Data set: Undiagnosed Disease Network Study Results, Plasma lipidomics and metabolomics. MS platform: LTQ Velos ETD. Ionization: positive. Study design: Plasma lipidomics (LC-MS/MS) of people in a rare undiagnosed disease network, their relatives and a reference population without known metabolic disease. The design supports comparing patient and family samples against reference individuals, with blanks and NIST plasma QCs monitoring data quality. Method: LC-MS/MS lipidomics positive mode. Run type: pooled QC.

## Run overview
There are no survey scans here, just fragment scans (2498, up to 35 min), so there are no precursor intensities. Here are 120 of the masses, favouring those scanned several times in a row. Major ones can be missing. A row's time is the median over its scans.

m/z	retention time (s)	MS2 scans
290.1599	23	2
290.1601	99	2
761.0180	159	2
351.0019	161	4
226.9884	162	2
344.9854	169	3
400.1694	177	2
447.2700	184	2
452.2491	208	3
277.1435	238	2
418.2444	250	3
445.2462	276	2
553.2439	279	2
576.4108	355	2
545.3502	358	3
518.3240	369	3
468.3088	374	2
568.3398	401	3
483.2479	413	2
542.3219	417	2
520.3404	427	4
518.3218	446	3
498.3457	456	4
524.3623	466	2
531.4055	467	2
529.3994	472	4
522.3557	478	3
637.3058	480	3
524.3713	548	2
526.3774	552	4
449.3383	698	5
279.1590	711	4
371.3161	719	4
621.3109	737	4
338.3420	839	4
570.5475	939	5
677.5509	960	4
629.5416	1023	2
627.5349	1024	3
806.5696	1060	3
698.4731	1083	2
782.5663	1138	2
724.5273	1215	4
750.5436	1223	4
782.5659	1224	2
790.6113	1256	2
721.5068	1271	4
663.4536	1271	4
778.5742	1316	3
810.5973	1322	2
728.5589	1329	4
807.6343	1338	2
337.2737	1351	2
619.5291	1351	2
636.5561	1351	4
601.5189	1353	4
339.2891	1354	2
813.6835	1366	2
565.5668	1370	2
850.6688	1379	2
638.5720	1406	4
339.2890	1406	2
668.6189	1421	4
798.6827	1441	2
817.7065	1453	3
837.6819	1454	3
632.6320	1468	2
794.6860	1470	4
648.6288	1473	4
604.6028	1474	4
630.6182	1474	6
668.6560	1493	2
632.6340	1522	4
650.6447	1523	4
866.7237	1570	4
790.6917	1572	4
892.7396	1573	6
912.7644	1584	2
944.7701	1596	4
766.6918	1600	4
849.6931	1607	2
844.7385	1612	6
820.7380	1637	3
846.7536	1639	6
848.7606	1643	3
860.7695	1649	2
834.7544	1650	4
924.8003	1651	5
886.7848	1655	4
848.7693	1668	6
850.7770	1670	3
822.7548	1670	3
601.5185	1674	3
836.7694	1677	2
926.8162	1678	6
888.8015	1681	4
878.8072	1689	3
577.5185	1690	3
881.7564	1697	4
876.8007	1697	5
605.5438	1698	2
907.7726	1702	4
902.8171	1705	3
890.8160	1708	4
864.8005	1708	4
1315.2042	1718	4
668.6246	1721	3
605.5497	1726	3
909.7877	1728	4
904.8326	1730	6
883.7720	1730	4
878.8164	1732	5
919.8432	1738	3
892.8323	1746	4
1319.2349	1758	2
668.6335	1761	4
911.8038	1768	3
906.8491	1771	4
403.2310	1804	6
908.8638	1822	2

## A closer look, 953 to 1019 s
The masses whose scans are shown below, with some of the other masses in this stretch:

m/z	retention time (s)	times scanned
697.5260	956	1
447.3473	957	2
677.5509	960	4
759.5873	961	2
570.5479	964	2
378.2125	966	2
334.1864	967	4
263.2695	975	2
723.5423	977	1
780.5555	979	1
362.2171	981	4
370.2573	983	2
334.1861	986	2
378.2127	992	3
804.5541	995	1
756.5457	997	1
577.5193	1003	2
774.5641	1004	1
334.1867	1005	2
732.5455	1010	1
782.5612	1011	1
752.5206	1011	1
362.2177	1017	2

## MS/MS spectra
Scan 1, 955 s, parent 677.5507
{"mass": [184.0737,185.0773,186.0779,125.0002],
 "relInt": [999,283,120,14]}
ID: Tentative composition C37H76N2O6P+. What was isolated is the M+2 isotope of that ion. Estimated probability 0.55.

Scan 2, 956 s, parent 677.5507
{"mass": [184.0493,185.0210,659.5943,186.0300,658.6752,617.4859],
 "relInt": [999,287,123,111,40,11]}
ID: Tentative composition C37H76N2O6P+. What was isolated is the M+2 isotope of that ion. Estimated probability 0.62.

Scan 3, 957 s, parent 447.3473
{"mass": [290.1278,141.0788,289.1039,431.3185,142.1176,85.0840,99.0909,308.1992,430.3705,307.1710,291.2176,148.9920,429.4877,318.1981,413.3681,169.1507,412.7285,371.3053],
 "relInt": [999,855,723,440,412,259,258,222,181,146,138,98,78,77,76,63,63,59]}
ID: Tentative composition C28H47O4+. This scan alone may not settle the call. Some main peaks are unassigned, so the spectrum may be mixed.

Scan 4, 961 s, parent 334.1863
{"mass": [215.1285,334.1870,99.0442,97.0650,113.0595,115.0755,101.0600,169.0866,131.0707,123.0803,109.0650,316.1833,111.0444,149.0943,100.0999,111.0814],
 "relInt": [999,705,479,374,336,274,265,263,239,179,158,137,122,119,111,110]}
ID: Tentative composition C15H28NO7+. This spectrum alone may not be enough to confirm it. Estimated probability 0.82.
Fragment ions: 97.0650 C6H9O+; 99.0442 C5H7O2+; 101.0600 C5H9O2+; 109.0650 C7H9O+; 111.0444 C6H7O2+; 111.0814 C7H11O+; 113.0595 C6H9O2+; 115.0755 C6H11O2+; 123.0803 C8H11O+; 131.0707 C6H11O3+; 169.0866 C9H13O3+; 215.1285 C11H19O4+; 334.1870 C15H28NO7+ (precursor)

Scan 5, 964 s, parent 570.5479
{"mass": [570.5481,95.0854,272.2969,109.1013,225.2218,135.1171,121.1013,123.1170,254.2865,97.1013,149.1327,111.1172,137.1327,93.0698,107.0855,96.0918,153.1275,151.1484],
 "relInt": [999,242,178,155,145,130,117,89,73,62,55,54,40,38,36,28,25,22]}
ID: Low-mass fragments fit 153.1275 C10H17O+, 151.1484 C11H19+, 149.1327 C11H17+, 137.1327 C10H17+, 135.1171 C10H15+, 123.1170 C9H15+, 121.1013 C9H13+, 111.1172 C8H15+, 109.1013 C8H13+, 107.0855 C8H11+, 97.1013 C7H13+, 95.0854 C7H11+, 93.0698 C7H9+.

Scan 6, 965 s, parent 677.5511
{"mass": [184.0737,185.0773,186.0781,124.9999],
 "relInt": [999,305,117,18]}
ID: Tentative composition C37H76N2O6P+. What was isolated is the M+2 isotope of that ion. Estimated probability 0.52.

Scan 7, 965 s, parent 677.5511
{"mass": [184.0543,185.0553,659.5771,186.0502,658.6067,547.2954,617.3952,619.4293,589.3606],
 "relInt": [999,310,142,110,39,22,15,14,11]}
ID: Tentative composition C37H76N2O6P+. What was isolated is the M+2 isotope of that ion.

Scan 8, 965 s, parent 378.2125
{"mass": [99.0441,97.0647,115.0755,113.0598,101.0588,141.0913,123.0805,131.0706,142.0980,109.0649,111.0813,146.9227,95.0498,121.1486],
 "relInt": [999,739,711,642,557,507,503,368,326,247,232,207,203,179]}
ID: Tentative composition C17H32NO8+. This scan alone may not settle the call. Estimated probability 0.73.
Fragment ions: 95.0498 C6H7O+; 97.0647 C6H9O+; 99.0441 C5H7O2+; 109.0649 C7H9O+; 111.0813 C7H11O+; 113.0598 C6H9O2+; 115.0755 C6H11O2+; 123.0805 C8H11O+; 131.0706 C6H11O3+; 141.0913 C8H13O2+

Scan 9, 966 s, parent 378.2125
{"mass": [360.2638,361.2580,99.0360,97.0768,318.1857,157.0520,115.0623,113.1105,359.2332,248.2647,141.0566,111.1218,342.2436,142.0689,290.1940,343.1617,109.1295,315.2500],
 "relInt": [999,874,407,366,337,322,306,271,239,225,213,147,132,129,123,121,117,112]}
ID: Tentative composition C17H32NO8+. This scan alone may not settle the call.

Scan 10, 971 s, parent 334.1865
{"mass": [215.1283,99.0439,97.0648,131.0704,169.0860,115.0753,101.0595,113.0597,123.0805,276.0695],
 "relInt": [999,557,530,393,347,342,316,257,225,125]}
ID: Tentative composition C15H28NO7+. This spectrum alone may not be enough to confirm it. Estimated probability 0.78.
Fragment ions: 97.0648 C6H9O+; 99.0439 C5H7O2+; 101.0595 C5H9O2+; 113.0597 C6H9O2+; 115.0753 C6H11O2+; 123.0805 C8H11O+; 131.0704 C6H11O3+; 169.0860 C9H13O3+; 215.1283 C11H19O4+

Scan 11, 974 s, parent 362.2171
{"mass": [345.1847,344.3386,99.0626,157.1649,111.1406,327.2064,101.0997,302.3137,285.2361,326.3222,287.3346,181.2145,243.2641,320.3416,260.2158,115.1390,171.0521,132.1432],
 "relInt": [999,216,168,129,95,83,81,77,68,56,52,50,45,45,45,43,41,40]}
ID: Composition C17H32NO7+; not identified further. This scan alone may not settle the call.

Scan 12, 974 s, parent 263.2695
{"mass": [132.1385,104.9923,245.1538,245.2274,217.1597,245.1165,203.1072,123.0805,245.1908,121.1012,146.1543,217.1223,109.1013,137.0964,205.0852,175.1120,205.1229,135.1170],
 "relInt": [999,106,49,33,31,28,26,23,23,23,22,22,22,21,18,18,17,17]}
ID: Tentative composition C14H35N2O2+. Estimated probability 0.74.
Fragment ions: 132.1385 C7H18NO+

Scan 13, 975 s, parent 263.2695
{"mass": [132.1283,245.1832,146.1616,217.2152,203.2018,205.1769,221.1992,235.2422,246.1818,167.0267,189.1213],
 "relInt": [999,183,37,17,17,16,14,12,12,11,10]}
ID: Tentative composition C14H35N2O2+. This scan alone may not settle the call. Some main peaks are unassigned, so the spectrum may be mixed.

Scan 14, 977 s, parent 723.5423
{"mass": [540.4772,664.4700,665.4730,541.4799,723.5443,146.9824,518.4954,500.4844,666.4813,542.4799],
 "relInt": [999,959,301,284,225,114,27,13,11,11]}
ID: A weak lead: SM 34:2;O2, C39H77N2O6P, [M+Na]+. Estimated probability 0.54.
Fragment ions: 146.9824 C2H5NaO4P+; 664.4700 C36H68NNaO6P+ (loss of C3H9N); 723.5443 C39H77N2NaO6P+ (precursor)

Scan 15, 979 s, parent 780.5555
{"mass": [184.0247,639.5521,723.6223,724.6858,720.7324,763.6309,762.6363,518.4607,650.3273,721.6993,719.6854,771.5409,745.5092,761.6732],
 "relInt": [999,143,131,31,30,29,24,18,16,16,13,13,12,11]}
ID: Likely the lipid PC 36:5 (C44H78NO8P, [M+H]+). This ion alone may not settle the call. Estimated probability 0.72.
Fragment ions: 184.0247 C7H6NO5+

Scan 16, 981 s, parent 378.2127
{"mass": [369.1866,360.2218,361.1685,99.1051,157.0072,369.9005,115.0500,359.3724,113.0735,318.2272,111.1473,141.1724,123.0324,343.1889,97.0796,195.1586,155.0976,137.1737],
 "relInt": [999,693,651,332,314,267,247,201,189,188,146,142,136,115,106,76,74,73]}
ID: Tentative composition C17H32NO8+. This scan alone may not settle the call.

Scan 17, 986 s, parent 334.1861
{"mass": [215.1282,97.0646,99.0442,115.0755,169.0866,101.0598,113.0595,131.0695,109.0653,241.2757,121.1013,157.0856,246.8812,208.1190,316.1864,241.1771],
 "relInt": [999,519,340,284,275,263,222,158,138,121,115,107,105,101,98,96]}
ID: Tentative composition C15H28NO7+. This spectrum alone may not be enough to confirm it. Estimated probability 0.82.
Fragment ions: 97.0646 C6H9O+; 99.0442 C5H7O2+; 101.0598 C5H9O2+; 109.0653 C7H9O+; 113.0595 C6H9O2+; 115.0755 C6H11O2+; 121.1013 C9H13+; 131.0695 C6H11O3+; 157.0856 C8H13O3+; 169.0866 C9H13O3+; 208.1190 C8H18NO5+; 215.1282 C11H19O4+

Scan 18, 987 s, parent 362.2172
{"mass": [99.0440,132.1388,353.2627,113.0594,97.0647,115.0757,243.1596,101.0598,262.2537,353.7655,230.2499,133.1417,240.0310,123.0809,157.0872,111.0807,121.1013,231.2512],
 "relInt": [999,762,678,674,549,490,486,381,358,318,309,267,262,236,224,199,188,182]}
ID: Composition C17H32NO7+; not identified further. This scan alone may not settle the call. Estimated probability 0.95.
Fragment ions: 97.0647 C6H9O+; 99.0440 C5H7O2+; 101.0598 C5H9O2+; 111.0807 C7H11O+; 113.0594 C6H9O2+; 115.0757 C6H11O2+; 121.1013 C9H13+; 123.0809 C8H11O+; 243.1596 C13H23O4+

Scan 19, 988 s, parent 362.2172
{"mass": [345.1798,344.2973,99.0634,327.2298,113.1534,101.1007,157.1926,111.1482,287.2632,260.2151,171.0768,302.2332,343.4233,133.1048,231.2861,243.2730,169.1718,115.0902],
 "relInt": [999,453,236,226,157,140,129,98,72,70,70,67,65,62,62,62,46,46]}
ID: Composition C17H32NO7+; not identified further. This scan alone may not settle the call.

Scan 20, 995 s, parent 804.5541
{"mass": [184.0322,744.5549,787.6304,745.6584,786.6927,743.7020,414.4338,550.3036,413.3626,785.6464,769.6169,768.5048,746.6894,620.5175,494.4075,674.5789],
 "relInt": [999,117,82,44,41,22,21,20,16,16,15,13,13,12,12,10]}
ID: Tentative composition C46H79NO8P+. This scan alone may not settle the call. Estimated probability 0.70.

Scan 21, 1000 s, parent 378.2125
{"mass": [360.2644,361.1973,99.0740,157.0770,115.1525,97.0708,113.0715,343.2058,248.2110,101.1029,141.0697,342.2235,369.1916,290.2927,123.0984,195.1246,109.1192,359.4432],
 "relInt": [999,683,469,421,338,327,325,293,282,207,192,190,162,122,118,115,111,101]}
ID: Low-mass fragments fit 141.0697 C11H9+, 113.0715 C5H9N2O+.

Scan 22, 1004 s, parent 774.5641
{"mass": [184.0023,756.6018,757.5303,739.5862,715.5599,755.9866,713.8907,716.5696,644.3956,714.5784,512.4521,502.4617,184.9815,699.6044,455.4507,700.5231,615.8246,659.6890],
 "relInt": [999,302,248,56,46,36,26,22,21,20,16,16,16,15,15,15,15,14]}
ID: Likely the lipid PC 34:2;O (C42H80NO9P, [M+H]+). This scan alone may not settle the call. Estimated probability 0.75.

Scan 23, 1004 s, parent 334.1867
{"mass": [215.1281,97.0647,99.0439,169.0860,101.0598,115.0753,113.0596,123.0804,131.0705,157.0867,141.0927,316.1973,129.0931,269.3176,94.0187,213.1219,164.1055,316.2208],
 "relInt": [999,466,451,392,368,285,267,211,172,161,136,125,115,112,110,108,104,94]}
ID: Tentative composition C15H28NO7+. This spectrum alone may not be enough to confirm it. Estimated probability 0.76.
Fragment ions: 97.0647 C6H9O+; 99.0439 C5H7O2+; 101.0598 C5H9O2+; 113.0596 C6H9O2+; 115.0753 C6H11O2+; 123.0804 C8H11O+; 131.0705 C6H11O3+; 157.0867 C8H13O3+; 169.0860 C9H13O3+; 215.1281 C11H19O4+

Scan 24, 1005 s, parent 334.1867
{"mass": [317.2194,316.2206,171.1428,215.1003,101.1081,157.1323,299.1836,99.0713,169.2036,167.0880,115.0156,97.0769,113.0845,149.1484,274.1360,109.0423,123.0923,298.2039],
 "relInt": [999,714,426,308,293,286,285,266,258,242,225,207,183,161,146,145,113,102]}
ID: Low-mass fragments fit 123.0923 C7H11N2+, 101.1081 C5H13N2+.

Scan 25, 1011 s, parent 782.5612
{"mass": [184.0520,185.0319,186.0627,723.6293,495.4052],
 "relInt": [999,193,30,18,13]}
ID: Tentative composition C44H79NO8P+. What was isolated is the M+2 isotope of that ion. Estimated probability 0.54.

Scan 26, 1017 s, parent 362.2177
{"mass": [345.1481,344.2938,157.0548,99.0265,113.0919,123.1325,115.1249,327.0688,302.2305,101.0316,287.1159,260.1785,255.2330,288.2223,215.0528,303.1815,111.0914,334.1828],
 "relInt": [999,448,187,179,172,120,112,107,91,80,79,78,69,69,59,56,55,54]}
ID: Composition C17H32NO7+; not identified further. This scan alone may not settle the call.

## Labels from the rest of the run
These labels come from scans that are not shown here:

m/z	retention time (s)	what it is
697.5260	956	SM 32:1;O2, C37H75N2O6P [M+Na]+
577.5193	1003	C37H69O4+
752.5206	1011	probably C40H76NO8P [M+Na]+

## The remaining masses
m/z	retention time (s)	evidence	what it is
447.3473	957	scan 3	tentatively C28H47O4+ (the spectrum may be mixed)
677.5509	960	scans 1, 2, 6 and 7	perhaps an isotope peak of C37H76N2O6P+
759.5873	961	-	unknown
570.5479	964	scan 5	unknown
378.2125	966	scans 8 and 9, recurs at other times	tentatively C17H32NO8+ (perhaps background, or a peak's tail)
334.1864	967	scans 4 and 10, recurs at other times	tentatively C15H28NO7+ (perhaps background, or a peak's tail)
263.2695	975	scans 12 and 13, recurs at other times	tentatively C14H35N2O2+ (perhaps background, or a peak's tail)
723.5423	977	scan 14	tentatively SM 34:2;O2, C39H77N2O6P [M+Na]+
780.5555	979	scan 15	likely PC 36:5, C44H78NO8P [M+H]+
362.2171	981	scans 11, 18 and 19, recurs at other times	probably C17H32NO7+ (perhaps background, or a peak's tail)
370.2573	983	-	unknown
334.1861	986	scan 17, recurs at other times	tentatively C15H28NO7+ (perhaps background, or a peak's tail)
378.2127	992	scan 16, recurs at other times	tentatively C17H32NO8+ (perhaps background, or a peak's tail)
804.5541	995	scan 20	tentatively C46H79NO8P+
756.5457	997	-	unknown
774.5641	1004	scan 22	likely PC 34:2;O, C42H80NO9P [M+H]+
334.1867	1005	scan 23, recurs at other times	tentatively C15H28NO7+ (perhaps background, or a peak's tail)
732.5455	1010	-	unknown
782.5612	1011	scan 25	perhaps an isotope peak of C44H79NO8P+
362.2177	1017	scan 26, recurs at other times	probably C17H32NO7+ (perhaps background, or a peak's tail)